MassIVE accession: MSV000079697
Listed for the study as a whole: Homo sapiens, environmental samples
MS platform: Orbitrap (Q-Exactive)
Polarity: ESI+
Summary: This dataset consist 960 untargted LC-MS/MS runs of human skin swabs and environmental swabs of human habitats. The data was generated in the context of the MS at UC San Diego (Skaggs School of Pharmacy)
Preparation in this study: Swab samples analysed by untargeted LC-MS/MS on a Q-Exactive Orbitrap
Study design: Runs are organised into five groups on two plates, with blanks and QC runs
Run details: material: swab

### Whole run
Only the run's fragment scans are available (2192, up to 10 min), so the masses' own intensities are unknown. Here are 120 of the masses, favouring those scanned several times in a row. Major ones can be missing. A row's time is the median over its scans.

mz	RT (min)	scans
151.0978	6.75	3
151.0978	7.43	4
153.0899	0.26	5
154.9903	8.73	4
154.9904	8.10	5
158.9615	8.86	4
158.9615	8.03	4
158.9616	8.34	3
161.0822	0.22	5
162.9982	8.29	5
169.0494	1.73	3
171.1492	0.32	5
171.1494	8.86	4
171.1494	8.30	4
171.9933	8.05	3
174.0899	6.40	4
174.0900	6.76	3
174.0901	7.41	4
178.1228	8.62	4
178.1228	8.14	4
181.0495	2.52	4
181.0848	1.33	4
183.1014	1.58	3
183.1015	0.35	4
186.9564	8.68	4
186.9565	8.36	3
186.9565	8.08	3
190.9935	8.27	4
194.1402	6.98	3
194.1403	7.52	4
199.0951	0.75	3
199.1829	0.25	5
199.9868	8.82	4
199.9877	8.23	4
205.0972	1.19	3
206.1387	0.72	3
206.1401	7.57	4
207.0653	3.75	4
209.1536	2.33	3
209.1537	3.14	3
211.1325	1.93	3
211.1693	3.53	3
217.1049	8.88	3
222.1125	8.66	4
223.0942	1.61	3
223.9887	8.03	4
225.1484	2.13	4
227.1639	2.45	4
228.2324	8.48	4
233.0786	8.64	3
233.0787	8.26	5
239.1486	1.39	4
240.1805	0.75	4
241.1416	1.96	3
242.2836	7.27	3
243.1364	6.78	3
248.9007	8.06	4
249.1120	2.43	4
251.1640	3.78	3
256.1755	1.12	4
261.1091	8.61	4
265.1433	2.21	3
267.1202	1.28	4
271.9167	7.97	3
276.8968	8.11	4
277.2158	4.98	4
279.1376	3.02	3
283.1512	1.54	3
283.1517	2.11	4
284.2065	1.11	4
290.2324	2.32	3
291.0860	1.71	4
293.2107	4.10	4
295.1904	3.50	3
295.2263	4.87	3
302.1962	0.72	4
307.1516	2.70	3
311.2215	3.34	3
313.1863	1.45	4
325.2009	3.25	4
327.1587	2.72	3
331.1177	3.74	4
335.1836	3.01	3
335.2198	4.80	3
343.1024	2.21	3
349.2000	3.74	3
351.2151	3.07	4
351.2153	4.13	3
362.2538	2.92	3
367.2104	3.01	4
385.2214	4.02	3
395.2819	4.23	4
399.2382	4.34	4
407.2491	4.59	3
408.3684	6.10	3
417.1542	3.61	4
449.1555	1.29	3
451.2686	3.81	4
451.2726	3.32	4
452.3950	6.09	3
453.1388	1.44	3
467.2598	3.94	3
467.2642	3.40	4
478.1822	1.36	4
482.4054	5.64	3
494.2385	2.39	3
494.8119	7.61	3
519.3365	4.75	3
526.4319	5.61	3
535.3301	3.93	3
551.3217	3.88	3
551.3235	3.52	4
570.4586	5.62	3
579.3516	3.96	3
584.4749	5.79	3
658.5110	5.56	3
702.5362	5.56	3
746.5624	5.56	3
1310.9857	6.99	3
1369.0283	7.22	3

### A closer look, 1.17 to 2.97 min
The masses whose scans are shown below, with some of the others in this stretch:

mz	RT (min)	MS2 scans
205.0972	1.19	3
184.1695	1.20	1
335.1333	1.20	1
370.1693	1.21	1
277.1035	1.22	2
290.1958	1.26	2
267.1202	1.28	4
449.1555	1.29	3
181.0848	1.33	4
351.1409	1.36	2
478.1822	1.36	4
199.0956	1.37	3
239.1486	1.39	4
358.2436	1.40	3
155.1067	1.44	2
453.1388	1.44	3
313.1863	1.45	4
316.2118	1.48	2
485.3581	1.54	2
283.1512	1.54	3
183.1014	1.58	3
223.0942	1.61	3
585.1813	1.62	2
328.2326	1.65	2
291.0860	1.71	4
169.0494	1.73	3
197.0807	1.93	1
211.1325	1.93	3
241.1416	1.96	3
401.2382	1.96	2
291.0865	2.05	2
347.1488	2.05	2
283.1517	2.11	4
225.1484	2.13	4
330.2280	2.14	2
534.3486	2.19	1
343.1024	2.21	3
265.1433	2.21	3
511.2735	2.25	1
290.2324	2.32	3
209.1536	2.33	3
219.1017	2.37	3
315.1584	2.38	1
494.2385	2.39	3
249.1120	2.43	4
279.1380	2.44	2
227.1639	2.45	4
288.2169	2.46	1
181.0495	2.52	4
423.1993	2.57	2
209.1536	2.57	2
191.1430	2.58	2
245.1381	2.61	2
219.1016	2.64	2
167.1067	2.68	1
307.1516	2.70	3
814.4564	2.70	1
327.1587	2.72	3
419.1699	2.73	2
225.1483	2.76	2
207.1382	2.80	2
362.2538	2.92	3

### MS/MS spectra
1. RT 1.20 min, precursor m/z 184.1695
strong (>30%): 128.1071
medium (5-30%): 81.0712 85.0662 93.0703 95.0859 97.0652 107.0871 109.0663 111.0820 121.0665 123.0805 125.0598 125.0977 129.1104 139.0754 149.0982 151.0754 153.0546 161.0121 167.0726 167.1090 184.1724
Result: Likely formula C11H21NO ([M+H]+, ion C11H22NO+). A better scan would help confirm this. Estimated probability 0.80.
Peak formulas, by exact mass:
- 128.1071: C7H14NO+ (loss of C4H8)
- 97.0652: C6H9O+ (loss of C5H13N)
- 95.0859: C7H11+ (loss of C4H11NO)
- 93.0703: C7H9+

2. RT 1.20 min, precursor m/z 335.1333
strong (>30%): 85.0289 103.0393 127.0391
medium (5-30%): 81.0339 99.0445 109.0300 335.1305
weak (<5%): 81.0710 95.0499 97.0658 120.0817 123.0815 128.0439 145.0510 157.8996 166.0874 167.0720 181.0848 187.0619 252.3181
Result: Likely formula C14H22O9 ([M+H]+, ion C14H23O9+). Estimated probability 0.76.
Peak formulas, by exact mass:
- 335.1305: C14H23O9+ precursor
- 127.0391: C6H7O3+
- 103.0393: C4H7O3+
- 99.0445: C5H7O2+
- 85.0289: C4H5O2+
- 81.0339: C5H5O+

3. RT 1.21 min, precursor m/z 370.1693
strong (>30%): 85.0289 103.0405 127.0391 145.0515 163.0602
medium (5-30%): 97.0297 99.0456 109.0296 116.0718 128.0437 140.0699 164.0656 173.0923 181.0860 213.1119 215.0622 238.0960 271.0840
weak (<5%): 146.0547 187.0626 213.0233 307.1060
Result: Low-mass fragments fit 173.0923 C7H13N2O3+, 127.0391 C6H7O3+, 85.0289 C4H5O2+. Formula: undetermined. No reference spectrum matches.

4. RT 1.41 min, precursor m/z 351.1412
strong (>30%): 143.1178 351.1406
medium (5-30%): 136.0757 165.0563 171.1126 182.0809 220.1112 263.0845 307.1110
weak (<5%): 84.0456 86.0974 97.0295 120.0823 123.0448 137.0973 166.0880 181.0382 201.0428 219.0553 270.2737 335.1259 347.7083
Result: Low-mass fragments fit 143.1178 C7H15N2O+, 136.0757 C8H10NO+. Formula: undetermined. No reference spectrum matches.

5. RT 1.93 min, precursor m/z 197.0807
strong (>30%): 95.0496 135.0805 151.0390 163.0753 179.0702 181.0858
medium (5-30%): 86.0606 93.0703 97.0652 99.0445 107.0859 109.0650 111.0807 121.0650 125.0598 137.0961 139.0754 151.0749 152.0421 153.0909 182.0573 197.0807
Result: The ion is C10H13O4+. Estimated probability 1.00.
Peak formulas, by exact mass:
- 197.0807: C10H13O4+ precursor
- 182.0573: C9H10O4+•
- 179.0702: C10H11O3+ (loss of H2O)
- 153.0909: C9H13O2+ (loss of CO2)
- 151.0749: C9H11O2+ (loss of CH2O2)
- 151.0390: C8H7O3+ (loss of C2H6O)
- 139.0754: C8H11O2+ (loss of C2H2O2)
- 135.0805: C9H11O+ (loss of CH2O3)
- 125.0598: C7H9O2+ (loss of C3H4O2)
- 121.0650: C8H9O+ (loss of C2H4O3)
- 111.0807: C7H11O+ (loss of C3H2O3)
- 109.0650: C7H9O+ (loss of C3H4O3)
- 107.0859: C8H11+ (loss of C2H2O4)
- 99.0445: C5H7O2+ (loss of C5H6O2)
- 97.0652: C6H9O+
- 95.0496: C6H7O+
- 93.0703: C7H9+

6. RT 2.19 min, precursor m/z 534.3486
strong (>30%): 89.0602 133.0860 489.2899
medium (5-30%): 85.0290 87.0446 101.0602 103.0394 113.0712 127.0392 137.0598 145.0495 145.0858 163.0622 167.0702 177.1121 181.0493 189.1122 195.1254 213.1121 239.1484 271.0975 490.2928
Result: Likely formula C23H48O12 ([M+NH4]+, ion C23H52NO12+). Estimated probability 0.79.
Ranked candidates for C23H48O12 [M+NH4]+:
- COCCOCCOCCOCCOCCOCCOCCOCCOCCOCCOCCO (0.15)
- CC(O)COCCOCCOCCOCCOCCOCCOCCOCCOCCOCCO (0.04)
- OCCOCCOCCOCCOCCOCCCOCCOCCOCCOCCOCCO (in silico) (0.03)
- something else (0.78)
Peak formulas, by exact mass:
- 489.2899: C21H45O12+ (loss of C2H7N)
- 239.1484: C10H23O6+
- 213.1121: C11H17O4+
- 189.1122: C9H17O4+
- 181.0493: C9H9O4+
- 177.1121: C8H17O4+
- 167.0702: C9H11O3+
- 145.0858: C7H13O3+
- 145.0495: C6H9O4+
- 137.0598: C8H9O2+
- 133.0860: C6H13O3+
- 127.0392: C6H7O3+
- 103.0394: C4H7O3+
- 101.0602: C5H9O2+
- 89.0602: C4H9O2+
- 87.0446: C4H7O2+
- 85.0290: C4H5O2+

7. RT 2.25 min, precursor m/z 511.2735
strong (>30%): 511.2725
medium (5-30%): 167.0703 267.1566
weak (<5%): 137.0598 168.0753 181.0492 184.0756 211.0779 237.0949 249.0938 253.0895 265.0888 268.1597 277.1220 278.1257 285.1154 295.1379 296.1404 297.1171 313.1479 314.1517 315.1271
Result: Ion formula probably C21H44NaO12+. This ion alone may not settle the call. Estimated probability 0.71.
Peak formulas, by exact mass:
- 511.2725: C21H44NaO12+ precursor
- 265.0888: C8H18NaO8+
- 249.0938: C8H18NaO7+
- 181.0492: C9H9O4+
- 167.0703: C9H11O3+
- 137.0598: C8H9O2+

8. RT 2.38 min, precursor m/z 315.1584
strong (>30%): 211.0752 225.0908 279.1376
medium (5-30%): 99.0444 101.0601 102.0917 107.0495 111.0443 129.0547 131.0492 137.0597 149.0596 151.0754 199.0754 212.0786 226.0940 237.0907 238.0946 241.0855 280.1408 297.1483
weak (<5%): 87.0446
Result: Tentatively Oc1ccc2cc1Oc1ccc(cc1)CCC(O)CC(O)CC2 or a related isomer (C19H22O4, [M+H]+). Estimated probability 0.51.
Ranked candidates for C19H22O4 [M+H]+:
- Oc1ccc2cc1Oc1ccc(cc1)CCC(O)CC(O)CC2 (0.28)
- Oc1ccc2cc1Oc1ccc(cc1)CCCCC(O)C(O)C2 (in silico) (0.04)
- Oc1ccc2cc1Oc1ccc(cc1)C(O)CCCC(O)CC2 (0.04)
- Oc1ccc2cc1Oc1ccc(cc1)C(O)CC(O)CCCC2 (0.03)
- something else (0.61)
Peak formulas, by exact mass:
- 297.1483: C19H21O3+ (loss of H2O)
- 279.1376: C19H19O2+ (loss of 2 H2O)
- 241.0855: C15H13O3+ (loss of C4H10O)
- 237.0907: C16H13O2+
- 225.0908: C15H13O2+ (loss of C4H10O2)
- 211.0752: C14H11O2+
- 199.0754: C13H11O2+
- 151.0754: C9H11O2+
- 149.0596: C9H9O2+
- 137.0597: C8H9O2+
- 131.0492: C9H7O+
- 129.0547: C6H9O3+
- 111.0443: C6H7O2+
- 107.0495: C7H7O+
- 101.0601: C5H9O2+
- 99.0444: C5H7O2+
- 87.0446: C4H7O2+

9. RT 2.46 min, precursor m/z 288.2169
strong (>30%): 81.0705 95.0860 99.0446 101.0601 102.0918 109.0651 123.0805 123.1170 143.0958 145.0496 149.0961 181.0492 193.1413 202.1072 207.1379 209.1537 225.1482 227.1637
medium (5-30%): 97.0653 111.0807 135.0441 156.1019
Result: The ion is C15H30NO4+. Estimated probability 0.98.
Peak formulas, by exact mass:
- 227.1637: C13H23O3+ (loss of C2H7NO)
- 225.1482: C13H21O3+
- 209.1537: C13H21O2+
- 207.1379: C13H19O2+
- 202.1072: C9H16NO4+ (loss of C6H14)
- 156.1019: C8H14NO2+
- 149.0961: C10H13O+
- 145.0496: C6H9O4+
- 135.0441: C8H7O2+
- 123.1170: C9H15+
- 111.0807: C7H11O+
- 109.0651: C7H9O+
- 101.0601: C5H9O2+
- 99.0446: C5H7O2+
- 97.0653: C6H9O+
- 95.0860: C7H11+
- 81.0705: C6H9+

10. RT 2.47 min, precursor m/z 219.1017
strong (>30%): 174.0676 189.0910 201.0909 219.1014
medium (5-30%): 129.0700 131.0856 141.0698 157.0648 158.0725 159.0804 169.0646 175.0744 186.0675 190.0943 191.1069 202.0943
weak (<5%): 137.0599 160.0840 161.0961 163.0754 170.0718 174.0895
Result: The ion is C13H15O3+. Estimated probability 1.00.
Peak formulas, by exact mass:
- 219.1014: C13H15O3+ precursor
- 201.0909: C13H13O2+ (loss of H2O)
- 191.1069: C12H15O2+ (loss of CO)
- 189.0910: C12H13O2+ (loss of CH2O)
- 174.0676: C11H10O2+•
- 169.0646: C12H9O+
- 161.0961: C11H13O+ (loss of C2H2O2)
- 159.0804: C11H11O+ (loss of C2H4O2)
- 157.0648: C11H9O+ (loss of C2H6O2)
- 141.0698: C11H9+ (loss of C2H6O3)
- 131.0856: C10H11+ (loss of C3H4O3)
- 129.0700: C10H9+ (loss of C3H6O3)

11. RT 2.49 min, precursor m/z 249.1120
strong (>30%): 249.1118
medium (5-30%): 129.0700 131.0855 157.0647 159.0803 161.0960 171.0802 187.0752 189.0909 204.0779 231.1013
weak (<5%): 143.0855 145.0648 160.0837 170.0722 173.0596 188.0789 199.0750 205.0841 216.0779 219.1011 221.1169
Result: The ion is C14H17O4+. Estimated probability 1.00.
Peak formulas, by exact mass:
- 249.1118: C14H17O4+ precursor
- 231.1013: C14H15O3+ (loss of H2O)
- 221.1169: C13H17O3+ (loss of CO)
- 219.1011: C13H15O3+ (loss of CH2O)
- 216.0779: C13H12O3+•
- 204.0779: C12H12O3+•
- 199.0750: C13H11O2+
- 189.0909: C12H13O2+ (loss of C2H4O2)
- 187.0752: C12H11O2+ (loss of C2H6O2)
- 173.0596: C11H9O2+ (loss of C3H8O2)
- 171.0802: C12H11O+ (loss of C2H6O3)
- 170.0722: C12H10O+•
- 161.0960: C11H13O+ (loss of C3H4O3)
- 159.0803: C11H11O+ (loss of C3H6O3)
- 157.0647: C11H9O+ (loss of C3H8O3)
- 145.0648: C10H9O+
- 143.0855: C11H11+
- 131.0855: C10H11+
- 129.0700: C10H9+

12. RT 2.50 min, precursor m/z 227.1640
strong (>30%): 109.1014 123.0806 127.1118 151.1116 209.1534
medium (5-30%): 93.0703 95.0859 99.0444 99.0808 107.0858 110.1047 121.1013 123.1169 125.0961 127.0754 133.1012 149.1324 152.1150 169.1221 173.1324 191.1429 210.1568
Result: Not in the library, but it fragments like 7-methylidene-10-oxo-4-propan-2-ylundec-5-enoic acid (C=C(C=CC(CCC(=O)O)C(C)C)CCC(C)=O) offset by -26.0157 = -C2H2. So [M+H]+ of C13H22O3. The formula is firmer than the structure.
Peak formulas, by exact mass:
- 209.1534: C13H21O2+ (loss of H2O)
- 191.1429: C13H19O+ (loss of 2 H2O)
- 173.1324: C13H17+ (loss of 3 H2O)
- 169.1221: C10H17O2+ (loss of C3H6O)
- 151.1116: C10H15O+ (loss of C3H8O2)
- 149.1324: C11H17+ (loss of C2H6O3)
- 133.1012: C10H13+
- 127.1118: C8H15O+
- 127.0754: C7H11O2+
- 123.1169: C9H15+
- 121.1013: C9H13+
- 109.1014: C8H13+
- 107.0858: C8H11+
- 99.0444: C5H7O2+
- 95.0859: C7H11+
- 93.0703: C7H9+

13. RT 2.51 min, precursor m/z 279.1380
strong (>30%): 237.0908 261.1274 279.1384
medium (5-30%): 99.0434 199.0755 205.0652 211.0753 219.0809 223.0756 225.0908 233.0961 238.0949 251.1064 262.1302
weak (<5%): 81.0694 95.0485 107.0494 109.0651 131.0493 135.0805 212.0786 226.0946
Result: Comes out with scan 8, and the two masses fit one molecule, C19H22O4, as [M+H]+ there and [M+H-2H2O]+ here. The ion is then C19H19O2+.
Peak formulas, by exact mass:
- 279.1384: C19H19O2+ precursor
- 261.1274: C19H17O+ (loss of H2O)
- 251.1064: C17H15O2+ (loss of C2H4)
- 237.0908: C16H13O2+ (loss of C3H6)
- 233.0961: C17H13O+ (loss of C2H6O)
- 225.0908: C15H13O2+ (loss of C4H6)
- 223.0756: C15H11O2+ (loss of C4H8)
- 219.0809: C16H11O+ (loss of C3H8O)
- 211.0753: C14H11O2+ (loss of C5H8)
- 205.0652: C15H9O+ (loss of C4H10O)
- 199.0755: C13H11O2+ (loss of C6H8)
- 135.0805: C9H11O+
- 131.0493: C9H7O+
- 109.0651: C7H9O+
- 107.0494: C7H7O+
- 99.0434: C5H7O2+
- 95.0485: C6H7O+
- 81.0694: C6H9+

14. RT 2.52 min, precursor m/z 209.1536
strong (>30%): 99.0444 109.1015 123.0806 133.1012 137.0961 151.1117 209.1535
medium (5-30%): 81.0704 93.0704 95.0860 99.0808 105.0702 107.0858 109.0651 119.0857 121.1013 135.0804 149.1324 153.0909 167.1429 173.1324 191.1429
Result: The ion is C13H21O2+. Estimated probability 1.00.
Peak formulas, by exact mass:
- 209.1535: C13H21O2+ precursor
- 191.1429: C13H19O+ (loss of H2O)
- 173.1324: C13H17+ (loss of 2 H2O)
- 167.1429: C11H19O+ (loss of C2H2O)
- 153.0909: C9H13O2+ (loss of C4H8)
- 151.1117: C10H15O+ (loss of C3H6O)
- 149.1324: C11H17+ (loss of C2H4O2)
- 137.0961: C9H13O+ (loss of C4H8O)
- 135.0804: C9H11O+ (loss of C4H10O)
- 133.1012: C10H13+ (loss of C3H8O2)
- 121.1013: C9H13+ (loss of C4H8O2)
- 119.0857: C9H11+ (loss of C4H10O2)
- 109.1015: C8H13+
- 109.0651: C7H9O+
- 107.0858: C8H11+
- 105.0702: C8H9+
- 99.0808: C6H11O+
- 99.0444: C5H7O2+
- 95.0860: C7H11+
- 93.0704: C7H9+
- 81.0704: C6H9+

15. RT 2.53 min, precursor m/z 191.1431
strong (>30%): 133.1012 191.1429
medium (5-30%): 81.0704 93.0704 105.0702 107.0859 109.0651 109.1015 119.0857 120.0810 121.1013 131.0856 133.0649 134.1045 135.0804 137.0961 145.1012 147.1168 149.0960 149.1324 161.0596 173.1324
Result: The ion is C13H19O+. Estimated probability 1.00.
Peak formulas, by exact mass:
- 191.1429: C13H19O+ precursor
- 173.1324: C13H17+ (loss of H2O)
- 149.1324: C11H17+ (loss of C2H2O)
- 149.0960: C10H13O+ (loss of C3H6)
- 147.1168: C11H15+ (loss of C2H4O)
- 145.1012: C11H13+ (loss of C2H6O)
- 137.0961: C9H13O+ (loss of C4H6)
- 135.0804: C9H11O+ (loss of C4H8)
- 133.1012: C10H13+ (loss of C3H6O)
- 133.0649: C9H9O+ (loss of C4H10)
- 131.0856: C10H11+ (loss of C3H8O)
- 121.1013: C9H13+ (loss of C4H6O)
- 119.0857: C9H11+ (loss of C4H8O)
- 109.1015: C8H13+ (loss of C5H6O)
- 109.0651: C7H9O+ (loss of C6H10)
- 107.0859: C8H11+ (loss of C5H8O)
- 105.0702: C8H9+ (loss of C5H10O)
- 93.0704: C7H9+ (loss of C6H10O)
- 81.0704: C6H9+

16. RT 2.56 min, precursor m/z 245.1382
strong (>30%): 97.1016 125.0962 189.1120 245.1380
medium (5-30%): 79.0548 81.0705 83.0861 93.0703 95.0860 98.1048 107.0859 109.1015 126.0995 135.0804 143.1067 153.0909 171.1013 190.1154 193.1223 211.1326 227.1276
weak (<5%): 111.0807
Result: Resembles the [M+H]+ spectrum of Azelaic acid (O=C(O)CCCCCCCC(=O)O, m/z 189.1121); the precursor differs by +C3H4O. Ion C12H21O5+, neutral C12H20O5. The link is tentative.
Peak formulas, by exact mass:
- 245.1380: C12H21O5+ precursor
- 227.1276: C12H19O4+ (loss of H2O)
- 189.1120: C9H17O4+ (loss of C3H4O)
- 171.1013: C9H15O3+ (loss of C3H6O2)
- 153.0909: C9H13O2+ (loss of C3H8O3)
- 143.1067: C8H15O2+
- 135.0804: C9H11O+
- 111.0807: C7H11O+
- 109.1015: C8H13+
- 107.0859: C8H11+
- 97.1016: C7H13+
- 93.0703: C7H9+
- 83.0861: C6H11+
- 81.0705: C6H9+
- 79.0548: C6H7+

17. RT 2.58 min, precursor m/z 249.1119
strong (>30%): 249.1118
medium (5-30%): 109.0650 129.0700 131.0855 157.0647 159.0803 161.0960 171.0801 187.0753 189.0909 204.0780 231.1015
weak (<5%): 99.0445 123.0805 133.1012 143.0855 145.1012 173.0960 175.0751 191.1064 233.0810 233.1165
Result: The ion is C14H17O4+. Estimated probability 1.00.
Peak formulas, by exact mass:
- 249.1118: C14H17O4+ precursor
- 233.0810: C13H13O4+ (loss of CH4)
- 231.1015: C14H15O3+ (loss of H2O)
- 204.0780: C12H12O3+•
- 191.1064: C12H15O2+ (loss of C2H2O2)
- 189.0909: C12H13O2+ (loss of C2H4O2)
- 187.0753: C12H11O2+ (loss of C2H6O2)
- 175.0751: C11H11O2+ (loss of C3H6O2)
- 173.0960: C12H13O+ (loss of C2H4O3)
- 171.0801: C12H11O+ (loss of C2H6O3)
- 161.0960: C11H13O+ (loss of C3H4O3)
- 159.0803: C11H11O+ (loss of C3H6O3)
- 157.0647: C11H9O+ (loss of C3H8O3)
- 145.1012: C11H13+
- 143.0855: C11H11+
- 133.1012: C10H13+
- 131.0855: C10H11+
- 129.0700: C10H9+
- 109.0650: C7H9O+
- 99.0445: C5H7O2+

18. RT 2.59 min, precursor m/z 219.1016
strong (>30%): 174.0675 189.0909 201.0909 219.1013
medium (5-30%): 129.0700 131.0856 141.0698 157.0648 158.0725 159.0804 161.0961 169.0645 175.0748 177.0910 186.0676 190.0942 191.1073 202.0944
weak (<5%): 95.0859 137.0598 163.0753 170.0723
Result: The ion is C13H15O3+. Possibly formed in the source. Estimated probability 1.00.
Peak formulas, by exact mass:
- 219.1013: C13H15O3+ precursor
- 201.0909: C13H13O2+ (loss of H2O)
- 191.1073: C12H15O2+ (loss of CO)
- 189.0909: C12H13O2+ (loss of CH2O)
- 186.0676: C12H10O2+•
- 177.0910: C11H13O2+ (loss of C2H2O)
- 175.0748: C11H11O2+ (loss of C2H4O)
- 174.0675: C11H10O2+•
- 169.0645: C12H9O+
- 163.0753: C10H11O2+ (loss of C3H4O)
- 161.0961: C11H13O+ (loss of C2H2O2)
- 159.0804: C11H11O+ (loss of C2H4O2)
- 157.0648: C11H9O+ (loss of C2H6O2)
- 141.0698: C11H9+ (loss of C2H6O3)
- 137.0598: C8H9O2+ (loss of C5H6O)
- 131.0856: C10H11+ (loss of C3H4O3)
- 129.0700: C10H9+ (loss of C3H6O3)
- 95.0859: C7H11+

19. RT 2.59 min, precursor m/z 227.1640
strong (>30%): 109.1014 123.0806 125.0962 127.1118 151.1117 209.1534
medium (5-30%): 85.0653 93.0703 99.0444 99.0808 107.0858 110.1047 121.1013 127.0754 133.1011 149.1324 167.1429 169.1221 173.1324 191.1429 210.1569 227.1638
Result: The ion is C13H23O3+. Estimated probability 1.00.
Peak formulas, by exact mass:
- 227.1638: C13H23O3+ precursor
- 209.1534: C13H21O2+ (loss of H2O)
- 191.1429: C13H19O+ (loss of 2 H2O)
- 173.1324: C13H17+ (loss of 3 H2O)
- 169.1221: C10H17O2+ (loss of C3H6O)
- 167.1429: C11H19O+ (loss of C2H4O2)
- 151.1117: C10H15O+ (loss of C3H8O2)
- 149.1324: C11H17+ (loss of C2H6O3)
- 133.1011: C10H13+
- 127.1118: C8H15O+
- 127.0754: C7H11O2+
- 121.1013: C9H13+
- 109.1014: C8H13+
- 107.0858: C8H11+
- 99.0808: C6H11O+
- 99.0444: C5H7O2+
- 93.0703: C7H9+
- 85.0653: C5H9O+

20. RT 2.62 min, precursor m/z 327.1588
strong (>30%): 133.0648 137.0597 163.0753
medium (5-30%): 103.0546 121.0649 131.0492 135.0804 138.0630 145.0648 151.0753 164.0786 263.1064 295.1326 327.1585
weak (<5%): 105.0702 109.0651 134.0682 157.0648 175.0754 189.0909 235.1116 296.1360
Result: The ion is C20H23O4+. Estimated probability 1.00.
Peak formulas, by exact mass:
- 327.1585: C20H23O4+ precursor
- 295.1326: C19H19O3+ (loss of CH4O)
- 263.1064: C18H15O2+
- 163.0753: C10H11O2+
- 151.0753: C9H11O2+
- 145.0648: C10H9O+
- 137.0597: C8H9O2+
- 135.0804: C9H11O+
- 133.0648: C9H9O+
- 131.0492: C9H7O+
- 121.0649: C8H9O+
- 103.0546: C8H7+

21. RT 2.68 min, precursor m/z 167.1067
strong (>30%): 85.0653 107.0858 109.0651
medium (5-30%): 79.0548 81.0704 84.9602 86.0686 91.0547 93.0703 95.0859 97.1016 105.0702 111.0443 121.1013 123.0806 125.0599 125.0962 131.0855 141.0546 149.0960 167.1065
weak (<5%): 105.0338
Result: The ion is C10H15O2+. Estimated probability 1.00.
Peak formulas, by exact mass:
- 167.1065: C10H15O2+ precursor
- 149.0960: C10H13O+ (loss of H2O)
- 131.0855: C10H11+ (loss of 2 H2O)
- 125.0599: C7H9O2+ (loss of C3H6)
- 121.1013: C9H13+ (loss of CH2O2)
- 111.0443: C6H7O2+ (loss of C4H8)
- 109.0651: C7H9O+ (loss of C3H6O)
- 107.0858: C8H11+ (loss of C2H4O2)
- 105.0702: C8H9+ (loss of C2H6O2)
- 105.0338: C7H5O+
- 97.1016: C7H13+ (loss of C3H2O2)
- 95.0859: C7H11+ (loss of C3H4O2)
- 93.0703: C7H9+ (loss of C3H6O2)
- 91.0547: C7H7+ (loss of C3H8O2)
- 85.0653: C5H9O+ (loss of C5H6O)
- 81.0704: C6H9+ (loss of C4H6O2)
- 79.0548: C6H7+ (loss of C4H8O2)

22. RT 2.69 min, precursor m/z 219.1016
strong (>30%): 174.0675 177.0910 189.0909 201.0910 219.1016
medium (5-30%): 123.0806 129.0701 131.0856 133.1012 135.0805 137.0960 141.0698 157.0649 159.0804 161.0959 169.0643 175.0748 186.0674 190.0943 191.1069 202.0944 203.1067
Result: The ion is C13H15O3+. Estimated probability 1.00.
Peak formulas, by exact mass:
- 219.1016: C13H15O3+ precursor
- 201.0910: C13H13O2+ (loss of H2O)
- 191.1069: C12H15O2+ (loss of CO)
- 189.0909: C12H13O2+ (loss of CH2O)
- 186.0674: C12H10O2+•
- 177.0910: C11H13O2+ (loss of C2H2O)
- 175.0748: C11H11O2+ (loss of C2H4O)
- 174.0675: C11H10O2+•
- 169.0643: C12H9O+
- 161.0959: C11H13O+ (loss of C2H2O2)
- 159.0804: C11H11O+ (loss of C2H4O2)
- 157.0649: C11H9O+ (loss of C2H6O2)
- 141.0698: C11H9+ (loss of C2H6O3)
- 137.0960: C9H13O+ (loss of C4H2O2)
- 135.0805: C9H11O+ (loss of C4H4O2)
- 133.1012: C10H13+ (loss of C3H2O3)
- 131.0856: C10H11+ (loss of C3H4O3)
- 129.0701: C10H9+ (loss of C3H6O3)

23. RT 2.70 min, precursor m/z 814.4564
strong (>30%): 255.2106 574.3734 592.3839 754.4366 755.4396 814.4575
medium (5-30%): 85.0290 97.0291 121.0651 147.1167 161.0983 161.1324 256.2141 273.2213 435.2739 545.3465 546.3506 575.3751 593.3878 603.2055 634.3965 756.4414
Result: Likely formula C41H67NO15 ([M+H]+, ion C41H68NO15+). Estimated probability 0.72.
Peak formulas, by exact mass:
- 814.4575: C41H68NO15+ precursor
- 754.4366: C39H64NO13+ (loss of C2H4O2)
- 634.3965: C35H56NO9+
- 592.3839: C33H54NO8+
- 574.3734: C33H52NO7+
- 545.3465: C32H49O7+
- 435.2739: C25H39O6+
- 273.2213: C19H29O+
- 255.2106: C19H27+
- 161.1324: C12H17+
- 147.1167: C11H15+
- 121.0651: C8H9O+
- 97.0291: C5H5O2+
- 85.0290: C4H5O2+

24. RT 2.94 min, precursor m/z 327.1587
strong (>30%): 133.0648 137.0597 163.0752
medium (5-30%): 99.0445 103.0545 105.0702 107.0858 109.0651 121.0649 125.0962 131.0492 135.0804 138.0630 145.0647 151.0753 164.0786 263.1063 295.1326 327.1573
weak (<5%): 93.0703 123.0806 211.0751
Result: The ion is C20H23O4+. Estimated probability 1.00.
Peak formulas, by exact mass:
- 327.1573: C20H23O4+ precursor
- 295.1326: C19H19O3+ (loss of CH4O)
- 263.1063: C18H15O2+
- 211.0751: C14H11O2+
- 163.0752: C10H11O2+
- 151.0753: C9H11O2+
- 145.0647: C10H9O+
- 137.0597: C8H9O2+
- 135.0804: C9H11O+
- 133.0648: C9H9O+
- 131.0492: C9H7O+
- 121.0649: C8H9O+
- 109.0651: C7H9O+
- 107.0858: C8H11+
- 105.0702: C8H9+
- 103.0545: C8H7+
- 99.0445: C5H7O2+
- 93.0703: C7H9+

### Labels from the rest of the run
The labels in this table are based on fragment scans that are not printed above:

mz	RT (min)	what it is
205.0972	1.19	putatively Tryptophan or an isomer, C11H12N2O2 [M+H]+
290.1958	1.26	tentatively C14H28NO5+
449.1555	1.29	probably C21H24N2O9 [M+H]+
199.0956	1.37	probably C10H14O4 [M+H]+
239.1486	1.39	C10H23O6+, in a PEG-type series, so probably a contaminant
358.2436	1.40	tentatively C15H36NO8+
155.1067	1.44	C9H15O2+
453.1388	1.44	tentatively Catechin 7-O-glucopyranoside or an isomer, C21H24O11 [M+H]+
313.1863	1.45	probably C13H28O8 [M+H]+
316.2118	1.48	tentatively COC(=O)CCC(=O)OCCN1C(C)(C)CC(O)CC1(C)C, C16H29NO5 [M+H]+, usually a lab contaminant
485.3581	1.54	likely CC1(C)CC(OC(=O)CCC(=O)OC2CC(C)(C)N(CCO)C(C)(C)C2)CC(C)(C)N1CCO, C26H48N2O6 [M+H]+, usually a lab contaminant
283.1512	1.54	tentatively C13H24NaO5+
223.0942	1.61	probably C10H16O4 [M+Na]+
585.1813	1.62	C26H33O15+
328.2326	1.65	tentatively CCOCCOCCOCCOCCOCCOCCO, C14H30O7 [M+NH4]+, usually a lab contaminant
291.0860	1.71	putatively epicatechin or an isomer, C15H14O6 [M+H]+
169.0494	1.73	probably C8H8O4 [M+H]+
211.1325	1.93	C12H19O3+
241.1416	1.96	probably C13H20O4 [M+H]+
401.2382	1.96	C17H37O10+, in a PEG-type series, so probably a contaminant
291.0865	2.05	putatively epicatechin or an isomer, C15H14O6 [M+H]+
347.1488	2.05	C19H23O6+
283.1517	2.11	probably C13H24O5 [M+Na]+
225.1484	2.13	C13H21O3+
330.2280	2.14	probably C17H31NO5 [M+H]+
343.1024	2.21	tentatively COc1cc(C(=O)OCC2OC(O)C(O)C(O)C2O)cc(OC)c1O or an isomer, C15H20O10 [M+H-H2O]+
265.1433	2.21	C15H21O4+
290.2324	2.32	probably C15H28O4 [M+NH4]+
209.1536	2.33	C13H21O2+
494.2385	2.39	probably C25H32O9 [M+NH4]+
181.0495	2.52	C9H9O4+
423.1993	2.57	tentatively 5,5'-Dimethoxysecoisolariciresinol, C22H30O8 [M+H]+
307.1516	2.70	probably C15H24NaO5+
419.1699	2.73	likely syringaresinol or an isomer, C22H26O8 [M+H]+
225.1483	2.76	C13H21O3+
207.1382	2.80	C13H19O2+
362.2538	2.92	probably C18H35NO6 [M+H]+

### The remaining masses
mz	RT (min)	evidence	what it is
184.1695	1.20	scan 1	probably C11H21NO [M+H]+
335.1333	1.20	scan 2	probably C14H22O9 [M+H]+
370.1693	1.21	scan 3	not assigned
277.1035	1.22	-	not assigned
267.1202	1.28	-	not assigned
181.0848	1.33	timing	probably [M+H-H2O]+ of the molecule that gives 199.0956 (C10H14O4)
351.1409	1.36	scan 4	not assigned
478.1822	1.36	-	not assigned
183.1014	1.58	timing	probably [M+H-H2O]+ of the molecule that gives 223.0942 (C10H16O4)
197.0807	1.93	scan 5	C10H13O4+
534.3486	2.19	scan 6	probably C23H48O12 [M+NH4]+
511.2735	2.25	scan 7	tentatively C21H44NaO12+
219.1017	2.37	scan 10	C13H15O3+
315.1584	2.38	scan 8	tentatively Oc1ccc2cc1Oc1ccc(cc1)CCC(O)CC(O)CC2 or an isomer, C19H22O4 [M+H]+
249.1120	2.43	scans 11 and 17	C14H17O4+
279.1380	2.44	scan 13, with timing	probably [M+H-2H2O]+ of the molecule that gives 315.1584 (tentatively Oc1ccc2cc1Oc1ccc(cc1)CCC(O)CC(O)CC2 or an isomer)
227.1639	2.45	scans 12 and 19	probably C13H22O3 [M+H]+
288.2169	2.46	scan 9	C15H30NO4+
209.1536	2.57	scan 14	C13H21O2+
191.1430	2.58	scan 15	C13H19O+
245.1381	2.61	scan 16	probably C12H20O5 [M+H]+
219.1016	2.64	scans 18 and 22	C13H15O3+
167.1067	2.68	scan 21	C10H15O2+
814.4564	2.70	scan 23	probably C41H67NO15 [M+H]+
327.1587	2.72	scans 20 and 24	C20H23O4+

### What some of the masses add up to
- At 1.37 min, 2 masses probably come from one molecule, C10H14O4: 199.0956 [M+H]+ and 181.0848 [M+H-H2O]+.
- At 1.61 min, 2 masses probably come from one molecule, C10H16O4: 223.0942 [M+Na]+ and 183.1014 [M+H-H2O]+.
- At 2.38 min, 2 masses probably come from one molecule, tentatively Oc1ccc2cc1Oc1ccc(cc1)CCC(O)CC(O)CC2 or an isomer (C19H22O4): 315.1584 [M+H]+ and 279.1380 [M+H-2H2O]+.